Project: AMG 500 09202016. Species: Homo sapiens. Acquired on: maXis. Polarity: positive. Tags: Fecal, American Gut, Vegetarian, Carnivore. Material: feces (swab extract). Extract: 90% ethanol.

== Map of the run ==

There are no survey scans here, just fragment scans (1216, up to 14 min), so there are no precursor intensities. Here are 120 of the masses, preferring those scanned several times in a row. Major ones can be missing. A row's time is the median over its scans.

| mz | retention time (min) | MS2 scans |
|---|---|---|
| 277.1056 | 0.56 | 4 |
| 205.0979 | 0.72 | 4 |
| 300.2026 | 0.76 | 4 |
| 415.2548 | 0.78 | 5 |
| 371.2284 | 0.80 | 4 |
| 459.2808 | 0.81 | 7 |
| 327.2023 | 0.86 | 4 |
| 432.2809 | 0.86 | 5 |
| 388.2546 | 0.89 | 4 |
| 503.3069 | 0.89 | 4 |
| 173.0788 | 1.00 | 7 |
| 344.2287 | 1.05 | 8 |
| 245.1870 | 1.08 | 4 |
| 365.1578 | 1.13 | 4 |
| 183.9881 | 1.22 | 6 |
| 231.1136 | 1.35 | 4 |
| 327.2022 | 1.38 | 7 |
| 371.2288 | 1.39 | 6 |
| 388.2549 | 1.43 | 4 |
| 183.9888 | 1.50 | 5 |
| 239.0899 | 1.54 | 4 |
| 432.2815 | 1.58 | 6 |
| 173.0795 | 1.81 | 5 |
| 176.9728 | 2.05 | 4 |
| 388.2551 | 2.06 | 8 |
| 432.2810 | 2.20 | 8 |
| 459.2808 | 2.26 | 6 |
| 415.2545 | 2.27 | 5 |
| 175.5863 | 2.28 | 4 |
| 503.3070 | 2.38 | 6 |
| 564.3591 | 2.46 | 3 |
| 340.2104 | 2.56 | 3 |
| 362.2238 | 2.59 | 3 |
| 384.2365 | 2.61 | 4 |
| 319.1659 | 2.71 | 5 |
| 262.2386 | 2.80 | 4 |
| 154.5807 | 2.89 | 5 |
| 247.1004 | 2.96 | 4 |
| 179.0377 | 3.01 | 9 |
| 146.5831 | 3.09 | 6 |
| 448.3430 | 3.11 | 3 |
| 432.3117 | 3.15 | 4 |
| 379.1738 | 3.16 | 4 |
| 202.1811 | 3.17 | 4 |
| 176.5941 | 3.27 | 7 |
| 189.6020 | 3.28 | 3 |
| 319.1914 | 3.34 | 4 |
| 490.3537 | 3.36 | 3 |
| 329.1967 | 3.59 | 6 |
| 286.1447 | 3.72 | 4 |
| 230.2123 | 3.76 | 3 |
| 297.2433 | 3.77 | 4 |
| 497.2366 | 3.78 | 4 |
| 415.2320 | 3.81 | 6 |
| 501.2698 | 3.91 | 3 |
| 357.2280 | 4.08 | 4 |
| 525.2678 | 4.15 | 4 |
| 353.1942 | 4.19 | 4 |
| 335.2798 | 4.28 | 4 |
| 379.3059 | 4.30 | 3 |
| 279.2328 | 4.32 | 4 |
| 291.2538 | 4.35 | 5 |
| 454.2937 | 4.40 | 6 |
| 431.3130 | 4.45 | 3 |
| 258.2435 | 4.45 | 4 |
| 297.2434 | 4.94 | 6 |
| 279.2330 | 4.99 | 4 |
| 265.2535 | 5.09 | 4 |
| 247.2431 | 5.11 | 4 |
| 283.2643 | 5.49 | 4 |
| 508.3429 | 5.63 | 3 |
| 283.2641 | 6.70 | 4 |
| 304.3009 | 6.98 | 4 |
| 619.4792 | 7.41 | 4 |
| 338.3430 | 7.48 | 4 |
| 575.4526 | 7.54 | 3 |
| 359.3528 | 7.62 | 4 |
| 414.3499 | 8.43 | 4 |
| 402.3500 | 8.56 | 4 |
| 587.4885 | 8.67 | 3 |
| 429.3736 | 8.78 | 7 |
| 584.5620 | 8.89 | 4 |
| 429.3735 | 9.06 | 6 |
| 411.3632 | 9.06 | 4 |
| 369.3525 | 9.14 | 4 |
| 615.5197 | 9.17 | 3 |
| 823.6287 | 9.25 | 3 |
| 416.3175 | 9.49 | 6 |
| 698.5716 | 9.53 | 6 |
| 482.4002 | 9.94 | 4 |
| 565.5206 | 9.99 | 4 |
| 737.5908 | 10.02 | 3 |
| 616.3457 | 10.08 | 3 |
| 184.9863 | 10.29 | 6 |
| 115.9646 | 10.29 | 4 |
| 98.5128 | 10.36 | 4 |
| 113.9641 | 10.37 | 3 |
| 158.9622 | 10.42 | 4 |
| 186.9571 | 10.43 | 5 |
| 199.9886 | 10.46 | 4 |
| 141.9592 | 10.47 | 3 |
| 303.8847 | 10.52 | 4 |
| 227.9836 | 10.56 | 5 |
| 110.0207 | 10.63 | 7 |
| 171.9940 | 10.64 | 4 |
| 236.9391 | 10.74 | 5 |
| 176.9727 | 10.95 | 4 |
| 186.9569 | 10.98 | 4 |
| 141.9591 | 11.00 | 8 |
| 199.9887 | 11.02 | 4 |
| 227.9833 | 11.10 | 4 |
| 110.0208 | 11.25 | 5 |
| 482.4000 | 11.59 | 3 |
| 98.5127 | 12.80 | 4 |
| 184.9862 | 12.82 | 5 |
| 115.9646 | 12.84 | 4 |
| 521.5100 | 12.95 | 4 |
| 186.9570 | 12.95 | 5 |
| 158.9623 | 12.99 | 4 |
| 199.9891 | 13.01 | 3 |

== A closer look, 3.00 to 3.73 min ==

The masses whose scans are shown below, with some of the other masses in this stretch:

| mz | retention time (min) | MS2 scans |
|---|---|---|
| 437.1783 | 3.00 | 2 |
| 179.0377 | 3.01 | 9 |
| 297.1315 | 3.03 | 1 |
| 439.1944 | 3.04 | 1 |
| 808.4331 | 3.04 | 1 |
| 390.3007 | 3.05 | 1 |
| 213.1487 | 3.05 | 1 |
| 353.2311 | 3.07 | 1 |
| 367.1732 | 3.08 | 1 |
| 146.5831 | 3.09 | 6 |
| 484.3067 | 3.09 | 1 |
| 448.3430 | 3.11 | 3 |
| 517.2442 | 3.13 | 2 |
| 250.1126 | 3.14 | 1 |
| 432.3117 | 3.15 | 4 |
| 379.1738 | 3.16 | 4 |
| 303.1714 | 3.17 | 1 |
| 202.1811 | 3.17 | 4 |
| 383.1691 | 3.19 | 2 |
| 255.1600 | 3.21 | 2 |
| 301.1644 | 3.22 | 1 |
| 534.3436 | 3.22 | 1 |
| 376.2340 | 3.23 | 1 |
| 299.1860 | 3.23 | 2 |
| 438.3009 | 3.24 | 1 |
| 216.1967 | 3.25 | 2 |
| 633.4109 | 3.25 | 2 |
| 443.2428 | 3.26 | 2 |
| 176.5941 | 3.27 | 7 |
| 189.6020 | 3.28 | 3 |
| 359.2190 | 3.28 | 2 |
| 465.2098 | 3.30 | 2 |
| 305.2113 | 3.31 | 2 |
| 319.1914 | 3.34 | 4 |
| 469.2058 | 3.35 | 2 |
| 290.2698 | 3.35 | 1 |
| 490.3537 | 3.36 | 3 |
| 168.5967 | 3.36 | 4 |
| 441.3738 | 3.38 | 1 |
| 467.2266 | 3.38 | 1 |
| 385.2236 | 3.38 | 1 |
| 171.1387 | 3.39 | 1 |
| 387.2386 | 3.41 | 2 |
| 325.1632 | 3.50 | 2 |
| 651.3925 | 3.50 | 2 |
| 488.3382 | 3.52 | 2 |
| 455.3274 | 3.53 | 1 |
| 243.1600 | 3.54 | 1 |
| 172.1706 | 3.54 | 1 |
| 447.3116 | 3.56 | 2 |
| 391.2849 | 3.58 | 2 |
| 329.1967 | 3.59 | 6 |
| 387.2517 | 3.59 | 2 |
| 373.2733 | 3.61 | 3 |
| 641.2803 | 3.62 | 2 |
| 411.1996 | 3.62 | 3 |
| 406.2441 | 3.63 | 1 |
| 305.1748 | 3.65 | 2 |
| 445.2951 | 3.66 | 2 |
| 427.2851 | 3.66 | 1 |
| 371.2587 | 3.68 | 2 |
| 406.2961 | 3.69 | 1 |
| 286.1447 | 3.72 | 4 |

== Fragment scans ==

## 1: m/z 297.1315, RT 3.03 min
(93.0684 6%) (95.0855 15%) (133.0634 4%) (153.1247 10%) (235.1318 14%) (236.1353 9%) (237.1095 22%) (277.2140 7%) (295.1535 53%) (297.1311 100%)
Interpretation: Neutral losses: C2H4O2 to 237.1095. Fragment formulas: 237.1095 C11H18NaO4+, 235.1318 C12H20NaO3+, 153.1247 C8H18NaO+, 95.0855 C7H11+. Ion formula probably C13H22NaO6+.

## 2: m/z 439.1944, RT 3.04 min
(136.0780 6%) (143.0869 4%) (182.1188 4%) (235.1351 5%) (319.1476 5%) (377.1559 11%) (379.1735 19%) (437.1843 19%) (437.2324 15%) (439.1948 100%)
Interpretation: Neutral losses: C2H4O2 to 379.1735. Ion formula probably C20H32NaO9+. A better scan would help confirm this.

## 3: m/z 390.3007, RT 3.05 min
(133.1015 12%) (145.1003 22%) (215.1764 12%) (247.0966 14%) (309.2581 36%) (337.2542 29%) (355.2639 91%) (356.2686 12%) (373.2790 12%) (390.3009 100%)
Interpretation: Ion formula C24H40NO3+; adduct and structure open.

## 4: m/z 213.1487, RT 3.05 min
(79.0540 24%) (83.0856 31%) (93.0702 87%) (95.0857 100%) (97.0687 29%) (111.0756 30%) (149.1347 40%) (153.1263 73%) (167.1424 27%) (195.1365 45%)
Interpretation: Neutral losses: CH2O2 to 167.1424. Ion formula C12H21O3+; adduct and structure open.

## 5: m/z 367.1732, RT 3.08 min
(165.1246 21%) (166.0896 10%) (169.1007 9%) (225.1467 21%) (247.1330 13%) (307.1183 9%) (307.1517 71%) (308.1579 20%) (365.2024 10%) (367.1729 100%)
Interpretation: Neutral losses: C2H4O2 to 307.1517. Assigned ions: 307.1517 C15H24NaO5+, 225.1467 C11H22NaO3+, 165.1246 C9H18NaO+. Ion formula probably C17H28NaO7+.

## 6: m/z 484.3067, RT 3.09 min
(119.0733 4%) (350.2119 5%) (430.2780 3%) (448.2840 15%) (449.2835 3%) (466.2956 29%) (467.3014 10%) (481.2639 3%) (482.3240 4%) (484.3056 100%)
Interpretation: Neutral losses: H2O to 466.2956. Assigned ions: 466.2956 C29H40NO4+, 448.2840 C29H38NO3+, 430.2780 C29H36NO2+, 350.2119 C23H28NO2+. Ion formula probably C29H42NO5+.

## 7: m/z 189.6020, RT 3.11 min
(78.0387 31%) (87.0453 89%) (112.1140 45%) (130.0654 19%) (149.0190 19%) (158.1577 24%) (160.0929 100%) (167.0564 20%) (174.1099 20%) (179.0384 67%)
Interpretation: Formula: undetermined. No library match.

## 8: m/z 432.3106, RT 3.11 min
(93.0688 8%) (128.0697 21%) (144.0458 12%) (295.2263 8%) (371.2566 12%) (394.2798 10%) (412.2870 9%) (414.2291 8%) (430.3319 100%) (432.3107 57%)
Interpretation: Peaks explained: 295.2263 C18H31O3+, 144.0458 C9H6NO+. Ion formula probably C26H42NO4+.

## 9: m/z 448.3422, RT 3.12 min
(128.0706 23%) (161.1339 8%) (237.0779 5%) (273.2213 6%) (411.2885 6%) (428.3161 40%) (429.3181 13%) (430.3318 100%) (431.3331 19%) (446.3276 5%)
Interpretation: Ion formula C27H46NO4+; adduct and structure open. Likely class: Steroids and steroid derivatives.

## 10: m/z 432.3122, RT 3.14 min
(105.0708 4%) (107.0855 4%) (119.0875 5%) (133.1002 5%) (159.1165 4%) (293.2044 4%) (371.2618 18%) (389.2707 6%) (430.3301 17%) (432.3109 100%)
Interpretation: Assigned ions: 389.2707 C24H37O4+, 159.1165 C12H15+, 107.0855 C8H11+, 105.0708 C8H9+. Ion formula probably C26H42NO4+.

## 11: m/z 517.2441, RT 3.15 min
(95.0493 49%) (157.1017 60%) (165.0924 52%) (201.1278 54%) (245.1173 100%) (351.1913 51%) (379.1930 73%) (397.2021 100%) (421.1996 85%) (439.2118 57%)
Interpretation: Ion formula probably C28H37O9+.

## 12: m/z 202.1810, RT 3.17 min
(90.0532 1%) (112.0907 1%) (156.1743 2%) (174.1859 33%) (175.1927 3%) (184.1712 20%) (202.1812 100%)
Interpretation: C11H24NO2+; most likely C11H23NO2 as [M+H]+. No structure assigned.
Ranked candidates for C11H23NO2 [M+H]+:
  CCCCCCCCN(C=O)CCO (in silico): 18%
  not listed: 82%

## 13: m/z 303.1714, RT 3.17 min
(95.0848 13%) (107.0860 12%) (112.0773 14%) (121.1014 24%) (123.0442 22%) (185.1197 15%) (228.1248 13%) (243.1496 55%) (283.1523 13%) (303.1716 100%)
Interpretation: Neutral losses: C2H4O2 to 243.1496. Ion formula probably C17H23N2O3+.

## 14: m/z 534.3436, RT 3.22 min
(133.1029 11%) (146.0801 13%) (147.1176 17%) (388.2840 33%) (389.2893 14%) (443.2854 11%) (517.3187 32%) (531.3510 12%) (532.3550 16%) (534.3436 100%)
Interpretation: Neutral losses: NH3 to 517.3187, C6H10O4 to 388.2840. Ion formula probably C30H48NO7+.

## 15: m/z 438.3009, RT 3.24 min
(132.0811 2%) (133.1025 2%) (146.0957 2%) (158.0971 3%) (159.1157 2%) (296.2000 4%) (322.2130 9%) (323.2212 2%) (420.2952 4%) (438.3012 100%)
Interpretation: Low-mass fragments fit 158.0971 C11H12N+, 133.1025 C10H13+, 132.0811 C9H10N+. Formula: undetermined. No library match.

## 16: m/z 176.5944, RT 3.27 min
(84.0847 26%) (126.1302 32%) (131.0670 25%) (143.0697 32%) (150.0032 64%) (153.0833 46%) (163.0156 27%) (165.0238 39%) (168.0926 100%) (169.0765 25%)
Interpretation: Formula: undetermined. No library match.

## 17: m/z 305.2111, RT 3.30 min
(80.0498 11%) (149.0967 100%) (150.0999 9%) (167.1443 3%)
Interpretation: C19H29O3+; most likely C19H28O3 as [M+H]+. No structure assigned.

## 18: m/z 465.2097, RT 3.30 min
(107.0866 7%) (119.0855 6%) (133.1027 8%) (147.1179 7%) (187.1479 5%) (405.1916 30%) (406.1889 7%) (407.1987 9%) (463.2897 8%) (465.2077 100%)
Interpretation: Low-mass fragments fit 147.1179 C11H15+, 119.0855 C9H11+, 107.0866 C8H11+. Formula: undetermined. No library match.

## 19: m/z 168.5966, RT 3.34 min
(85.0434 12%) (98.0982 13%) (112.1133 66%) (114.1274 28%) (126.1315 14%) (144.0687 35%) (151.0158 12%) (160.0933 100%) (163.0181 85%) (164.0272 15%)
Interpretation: Formula: undetermined. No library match.

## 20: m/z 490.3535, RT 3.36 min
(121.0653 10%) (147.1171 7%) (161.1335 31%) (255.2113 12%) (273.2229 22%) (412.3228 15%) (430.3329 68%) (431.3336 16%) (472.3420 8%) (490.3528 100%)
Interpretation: C29H48NO5+; most likely C29H47NO5 as [M+H]+. No structure assigned. Likely class: Steroids and steroid derivatives.
Ranked candidates for C29H47NO5 [M+H]+:
  CC(=O)OC1CC(CO)CNC12OC1CC3C4CCC5CC(O)CCC5(C)C4CCC3(C)C1C2C (in silico): 15%
  CC(=O)OC1CCC2(C)C(CCC3C2CCC2(C)C3CC3OC4(NCC(CO)CC4O)C(C)C32)C1 (in silico): 3%
  not listed: 82%

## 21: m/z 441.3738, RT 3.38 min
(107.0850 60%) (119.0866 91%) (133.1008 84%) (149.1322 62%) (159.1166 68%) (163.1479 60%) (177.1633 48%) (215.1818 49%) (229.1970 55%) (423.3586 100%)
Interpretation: Low-mass fragments fit 163.1479 C12H19+, 159.1166 C12H15+, 149.1322 C11H17+, 133.1008 C10H13+, 119.0866 C9H11+. Formula: undetermined. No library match.

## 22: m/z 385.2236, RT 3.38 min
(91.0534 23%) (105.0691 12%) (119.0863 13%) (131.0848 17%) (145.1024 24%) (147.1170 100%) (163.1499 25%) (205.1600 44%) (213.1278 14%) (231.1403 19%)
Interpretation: Neutral losses: C6H12O6 to 205.1600. Fragments: 205.1600 C14H21O+, 147.1170 C11H15+. C20H33O7+; most likely C20H32O7 as [M+H]+. No structure assigned.

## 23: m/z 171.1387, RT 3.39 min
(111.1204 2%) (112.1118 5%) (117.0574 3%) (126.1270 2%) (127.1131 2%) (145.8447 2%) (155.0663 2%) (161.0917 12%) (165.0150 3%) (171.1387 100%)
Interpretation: Ion formula probably C10H19O2+. A better scan would help confirm this.

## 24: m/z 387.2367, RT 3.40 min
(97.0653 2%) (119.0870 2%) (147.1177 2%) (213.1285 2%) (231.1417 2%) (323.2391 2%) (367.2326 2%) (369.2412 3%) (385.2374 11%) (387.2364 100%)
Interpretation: Neutral losses: HF to 367.2326. Low-mass fragments fit 147.1177 C11H15+, 97.0653 C6H9O+. Formula: undetermined. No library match.

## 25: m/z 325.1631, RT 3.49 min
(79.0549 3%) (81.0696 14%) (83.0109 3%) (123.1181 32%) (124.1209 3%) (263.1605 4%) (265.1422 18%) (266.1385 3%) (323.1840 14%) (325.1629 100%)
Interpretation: Assigned ions: 265.1422 C13H22NaO4+, 123.1181 C9H15+. C15H26NaO6+; most likely C15H26O6 as [M+Na]+. No structure assigned.
Ranked candidates for C15H26O6 [M+Na]+:
  2,2-bis(acetyloxymethyl)heptyl acetate, CCCCCC(COC(C)=O)(COC(C)=O)COC(C)=O: 8%
  (3,6-diacetyloxy-2,4-dimethylheptyl) acetate, CC(=O)OCC(C)C(OC(C)=O)C(C)CC(C)OC(C)=O: 8%
  not listed: 84%

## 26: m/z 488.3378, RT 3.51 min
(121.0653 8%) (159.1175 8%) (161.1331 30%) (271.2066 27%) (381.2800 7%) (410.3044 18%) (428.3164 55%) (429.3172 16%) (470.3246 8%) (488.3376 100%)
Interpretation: Assigned product ions: 428.3164 C27H42NO3+, 271.2066 C19H27O+, 161.1331 C12H17+. C29H46NO5+; most likely C29H45NO5 as [M+H]+. No structure assigned. Likely class: Steroids and steroid derivatives.

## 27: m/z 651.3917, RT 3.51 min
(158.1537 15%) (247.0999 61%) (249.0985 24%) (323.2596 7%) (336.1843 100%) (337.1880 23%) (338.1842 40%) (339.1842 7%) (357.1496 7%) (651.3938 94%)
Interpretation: Ion formula probably C30H60NaO13+. This ion alone may not settle the call.

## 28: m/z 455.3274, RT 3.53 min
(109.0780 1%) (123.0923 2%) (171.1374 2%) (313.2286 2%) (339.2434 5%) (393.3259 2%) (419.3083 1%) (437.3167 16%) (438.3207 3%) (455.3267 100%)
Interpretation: Assigned ions: 437.3167 C28H41N2O2+, 393.3259 C27H41N2+, 339.2434 C22H31N2O+. Ion formula probably C28H43N2O3+.

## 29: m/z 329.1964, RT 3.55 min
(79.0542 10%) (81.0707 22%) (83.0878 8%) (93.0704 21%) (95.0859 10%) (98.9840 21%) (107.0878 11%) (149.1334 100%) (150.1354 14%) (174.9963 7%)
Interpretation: Fragments: 149.1334 C11H17+, 93.0704 C7H9+, 81.0707 C6H9+. C17H29O6+; most likely C17H28O6 as [M+H]+. No structure assigned.

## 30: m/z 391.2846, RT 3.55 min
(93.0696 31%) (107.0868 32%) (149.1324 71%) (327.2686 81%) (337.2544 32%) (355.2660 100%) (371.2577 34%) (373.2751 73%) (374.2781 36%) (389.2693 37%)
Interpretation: C24H39O4+; most likely C24H38O4 as [M+H]+. No structure assigned. Likely class: Steroids and steroid derivatives.
Ranked candidates for C24H38O4 [M+H]+:
  12-Ketolithocholic acid, CC(CCC(=O)O)C1CCC2C3CCC4CC(O)CCC4(C)C3CC(=O)C12C: 20%
  3beta-Hydroxy-11-oxo-5beta-cholan-24-oic Acid, CC(CCC(=O)O)C1CCC2C3CCC4CC(O)CCC4(C)C3C(=O)CC12C: 6%
  3a,7k-chenodeoxy-cholic-acid, CC(CCC(=O)O)C1CCC2C3C(=O)CC4CC(O)CCC4(C)C3CCC12C: 6%
  7beta-Hydroxy-12-oxo-5beta-cholan-24-oic Acid, CC(CCC(=O)O)C1CCC2C3C(O)CC4CCCCC4(C)C3CC(=O)C12C: 3%
  not listed: 65%

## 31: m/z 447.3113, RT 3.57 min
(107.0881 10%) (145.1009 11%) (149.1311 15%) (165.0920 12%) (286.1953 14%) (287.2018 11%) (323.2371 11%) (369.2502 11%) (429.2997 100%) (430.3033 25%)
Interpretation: Peaks explained: 429.2997 C27H41O4+, 165.0920 C10H13O2+, 145.1009 C11H13+. Ion formula C27H43O5+; adduct and structure open.
Ranked candidates for C27H42O5 [M+H]+:
  CC1CCC2(OC1)OC1CC3C4CCC5CC(O)CCC5(C)C4C(=O)C(O)C3(C)C1C2C: 19%
  CC(CCC(=O)O)C1CCC2(C)C3C(=O)CC4C(C)(C)C(O)CCC4(C)C3C(=O)CC12C: 8%
  CC1CCC2(OC1)OC1CC3C4CC(=O)C5(O)CC(O)CCC5(C)C4CCC3(C)C1C2C: 7%
  Leontogenin, CC1CCC2(OC1)OC1CC3C4C(CCC3(C)C1C2C)C1(C)CCC(O)CC1(O)C4C=O: 7%
  not listed: 59%

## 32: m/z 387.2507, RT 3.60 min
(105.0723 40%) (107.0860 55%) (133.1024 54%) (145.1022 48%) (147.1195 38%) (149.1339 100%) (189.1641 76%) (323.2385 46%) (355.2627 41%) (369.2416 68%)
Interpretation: Assigned ions: 369.2416 C24H33O3+, 189.1641 C14H21+, 149.1339 C11H17+. Ion formula C24H35O4+; adduct and structure open. Likely class: Steroids and steroid derivatives.

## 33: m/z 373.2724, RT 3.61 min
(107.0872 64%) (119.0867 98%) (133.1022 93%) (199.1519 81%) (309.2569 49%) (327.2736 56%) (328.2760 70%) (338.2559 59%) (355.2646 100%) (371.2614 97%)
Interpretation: Appears at about the same time as scan 30, and together they fit one molecule, C24H38O4, as [M+H]+ there and [M+H-H2O]+ here. That would make the ion C24H37O3+.

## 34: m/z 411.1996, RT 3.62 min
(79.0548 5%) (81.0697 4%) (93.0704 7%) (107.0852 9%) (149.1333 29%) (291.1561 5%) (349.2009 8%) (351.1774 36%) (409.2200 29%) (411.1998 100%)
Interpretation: C19H32NaO8+; most likely C19H32O8 as [M+Na]+. No structure assigned. Likely class: Carboxylic acids and derivatives.

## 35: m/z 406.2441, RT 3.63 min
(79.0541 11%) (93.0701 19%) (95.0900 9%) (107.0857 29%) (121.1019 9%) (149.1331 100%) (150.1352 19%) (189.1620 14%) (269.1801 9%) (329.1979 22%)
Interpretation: Appears at about the same time as scan 34, and together they fit one molecule, C19H32O8, as [M+Na]+ there and [M+NH4]+ here. The ion is then C19H36NO8+.

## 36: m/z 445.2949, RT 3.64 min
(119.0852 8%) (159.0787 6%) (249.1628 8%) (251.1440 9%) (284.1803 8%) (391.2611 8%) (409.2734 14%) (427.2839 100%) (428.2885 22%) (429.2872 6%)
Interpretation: Neutral losses: H2O to 427.2839, 2 H2O to 409.2734. C27H41O5+; most likely C27H40O5 as [M+H]+. No structure assigned.

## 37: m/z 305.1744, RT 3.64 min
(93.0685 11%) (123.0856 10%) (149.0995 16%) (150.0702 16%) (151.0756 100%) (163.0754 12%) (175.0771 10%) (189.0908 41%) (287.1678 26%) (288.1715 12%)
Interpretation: Ion formula C18H25O4+; adduct and structure open.

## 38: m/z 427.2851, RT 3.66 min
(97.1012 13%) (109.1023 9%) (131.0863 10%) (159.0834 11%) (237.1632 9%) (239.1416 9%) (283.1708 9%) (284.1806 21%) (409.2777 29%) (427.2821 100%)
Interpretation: Low-mass fragments fit 131.0863 C10H11+, 109.1023 C8H13+, 97.1012 C7H13+. Formula: undetermined. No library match.

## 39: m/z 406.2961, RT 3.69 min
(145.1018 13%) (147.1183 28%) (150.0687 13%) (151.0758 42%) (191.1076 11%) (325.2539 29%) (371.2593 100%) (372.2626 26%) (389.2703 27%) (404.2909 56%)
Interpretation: Assigned product ions: 389.2703 C24H37O4+, 371.2593 C24H35O3+, 325.2539 C23H33O+, 191.1076 C12H15O2+, 151.0758 C9H11O2+, 145.1018 C11H13+. C24H40NO4+; most likely C24H36O4 as [M+NH4]+. No structure assigned. Likely class: Steroids and steroid derivatives.
Ranked candidates for C24H36O4 [M+NH4]+:
  3,12-Diketocholanic acid, CC(CCC(=O)O)C1CCC2C3CCC4CC(=O)CCC4(C)C3CC(=O)C12C: 34%
  3,7-Diketocholanic acid, CC(CCC(=O)O)C1CCC2C3C(=O)CC4CC(=O)CCC4(C)C3CCC12C: 10%
  CC(CCCO)C1CCC2C3C(=O)CC4CC(=O)CCC4(C)C3CC(=O)C12C: 4%
  CC(CCC(=O)O)C1CCC2C3CCC4CCCC(=O)C4(C)C3CC(=O)C12C: 4%
  3,6-Diketocholanic acid, CC(CCC(=O)O)C1CCC2C3CC(=O)C4CC(=O)CCC4(C)C3CCC12C: 4%
  not listed: 44%

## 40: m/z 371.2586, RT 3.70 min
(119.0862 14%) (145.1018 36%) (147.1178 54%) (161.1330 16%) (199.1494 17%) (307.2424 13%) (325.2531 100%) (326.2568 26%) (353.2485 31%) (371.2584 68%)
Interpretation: Appears at about the same time as scan 39, and together they fit one molecule, C24H36O4, as [M+NH4]+ there and [M+H-H2O]+ here. The ion is then C24H35O3+.

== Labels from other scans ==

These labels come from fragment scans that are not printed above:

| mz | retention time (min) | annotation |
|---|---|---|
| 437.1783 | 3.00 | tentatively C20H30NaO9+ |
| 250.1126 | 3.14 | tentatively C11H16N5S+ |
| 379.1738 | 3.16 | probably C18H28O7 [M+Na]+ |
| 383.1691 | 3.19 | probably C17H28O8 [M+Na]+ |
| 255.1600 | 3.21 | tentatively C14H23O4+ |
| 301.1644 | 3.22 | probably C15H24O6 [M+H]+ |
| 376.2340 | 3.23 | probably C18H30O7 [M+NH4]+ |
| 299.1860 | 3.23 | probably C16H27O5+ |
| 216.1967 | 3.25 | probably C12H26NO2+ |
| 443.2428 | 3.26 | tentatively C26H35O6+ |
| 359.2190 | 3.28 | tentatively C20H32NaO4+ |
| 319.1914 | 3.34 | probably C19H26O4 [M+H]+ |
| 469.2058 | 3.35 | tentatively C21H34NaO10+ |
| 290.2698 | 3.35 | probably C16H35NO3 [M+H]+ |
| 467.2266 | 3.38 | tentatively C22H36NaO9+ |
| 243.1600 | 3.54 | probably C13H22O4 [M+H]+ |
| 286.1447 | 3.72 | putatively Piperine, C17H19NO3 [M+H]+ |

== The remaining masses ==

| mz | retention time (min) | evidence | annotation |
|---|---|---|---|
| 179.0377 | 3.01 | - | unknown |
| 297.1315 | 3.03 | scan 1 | tentatively C13H22NaO6+ |
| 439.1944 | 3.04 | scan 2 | tentatively C20H32NaO9+ |
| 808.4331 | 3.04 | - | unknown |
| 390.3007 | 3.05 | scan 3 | C24H40NO3+ |
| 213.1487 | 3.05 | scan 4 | probably C12H21O3+ |
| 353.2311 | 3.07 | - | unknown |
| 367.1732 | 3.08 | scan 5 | tentatively C17H28NaO7+ |
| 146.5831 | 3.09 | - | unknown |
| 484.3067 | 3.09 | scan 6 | tentatively C29H42NO5+ |
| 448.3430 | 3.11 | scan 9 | C27H46NO4+ |
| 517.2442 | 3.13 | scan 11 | tentatively C28H37O9+ |
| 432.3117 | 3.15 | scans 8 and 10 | tentatively C26H42NO4+ |
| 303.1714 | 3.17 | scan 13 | tentatively C17H23N2O3+ |
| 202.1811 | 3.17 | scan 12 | probably C11H23NO2 [M+H]+ |
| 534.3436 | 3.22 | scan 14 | tentatively C30H48NO7+ |
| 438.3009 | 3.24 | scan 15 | unknown |
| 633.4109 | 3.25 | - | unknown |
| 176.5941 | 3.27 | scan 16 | unknown |
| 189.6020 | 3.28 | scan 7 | unknown |
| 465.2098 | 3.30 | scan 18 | unknown |
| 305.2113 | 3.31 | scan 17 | probably C19H28O3 [M+H]+ |
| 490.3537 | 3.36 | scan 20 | probably C29H47NO5 [M+H]+ |
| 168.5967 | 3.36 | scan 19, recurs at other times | unknown (perhaps background, or a peak's tail) |
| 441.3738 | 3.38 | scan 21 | unknown |
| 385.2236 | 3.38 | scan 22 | probably C20H32O7 [M+H]+ |
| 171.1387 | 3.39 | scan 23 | tentatively C10H19O2+ |
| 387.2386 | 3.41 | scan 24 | unknown |
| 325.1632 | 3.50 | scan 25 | probably C15H26O6 [M+Na]+ |
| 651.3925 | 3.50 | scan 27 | tentatively C30H60NaO13+ |
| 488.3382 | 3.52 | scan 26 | probably C29H45NO5 [M+H]+ |
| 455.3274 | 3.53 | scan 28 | tentatively C28H43N2O3+ |
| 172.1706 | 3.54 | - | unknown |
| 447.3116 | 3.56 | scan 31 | C27H43O5+ |
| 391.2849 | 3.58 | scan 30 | probably C24H38O4 [M+H]+ |
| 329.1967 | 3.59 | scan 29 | probably C17H28O6 [M+H]+ |
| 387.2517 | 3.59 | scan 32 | C24H35O4+ |
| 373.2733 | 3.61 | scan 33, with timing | probably [M+H-H2O]+ of the molecule that gives 391.2849 (C24H38O4) |
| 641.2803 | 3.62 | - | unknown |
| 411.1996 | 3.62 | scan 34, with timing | probably [M+Na]+ of the molecule that gives 406.2441 (C19H32O8) |
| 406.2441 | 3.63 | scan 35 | probably C19H32O8 [M+NH4]+ |
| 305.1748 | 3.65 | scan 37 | C18H25O4+ |
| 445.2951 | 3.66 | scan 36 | probably C27H40O5 [M+H]+ |
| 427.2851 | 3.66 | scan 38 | unknown |
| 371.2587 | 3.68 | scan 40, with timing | probably [M+H-H2O]+ of the molecule that gives 406.2961 (C24H36O4) |
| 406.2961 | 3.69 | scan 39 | probably C24H36O4 [M+NH4]+ |

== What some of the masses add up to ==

- At 3.58 min, 2 masses probably come from one molecule, C24H38O4: 391.2849 [M+H]+ and 373.2733 [M+H-H2O]+.
- At 3.63 min, 2 masses probably come from one molecule, C19H32O8: 406.2441 [M+NH4]+ and 411.1996 [M+Na]+.
- At 3.69 min, 2 masses probably come from one molecule, C24H36O4: 406.2961 [M+NH4]+ and 371.2587 [M+H-H2O]+.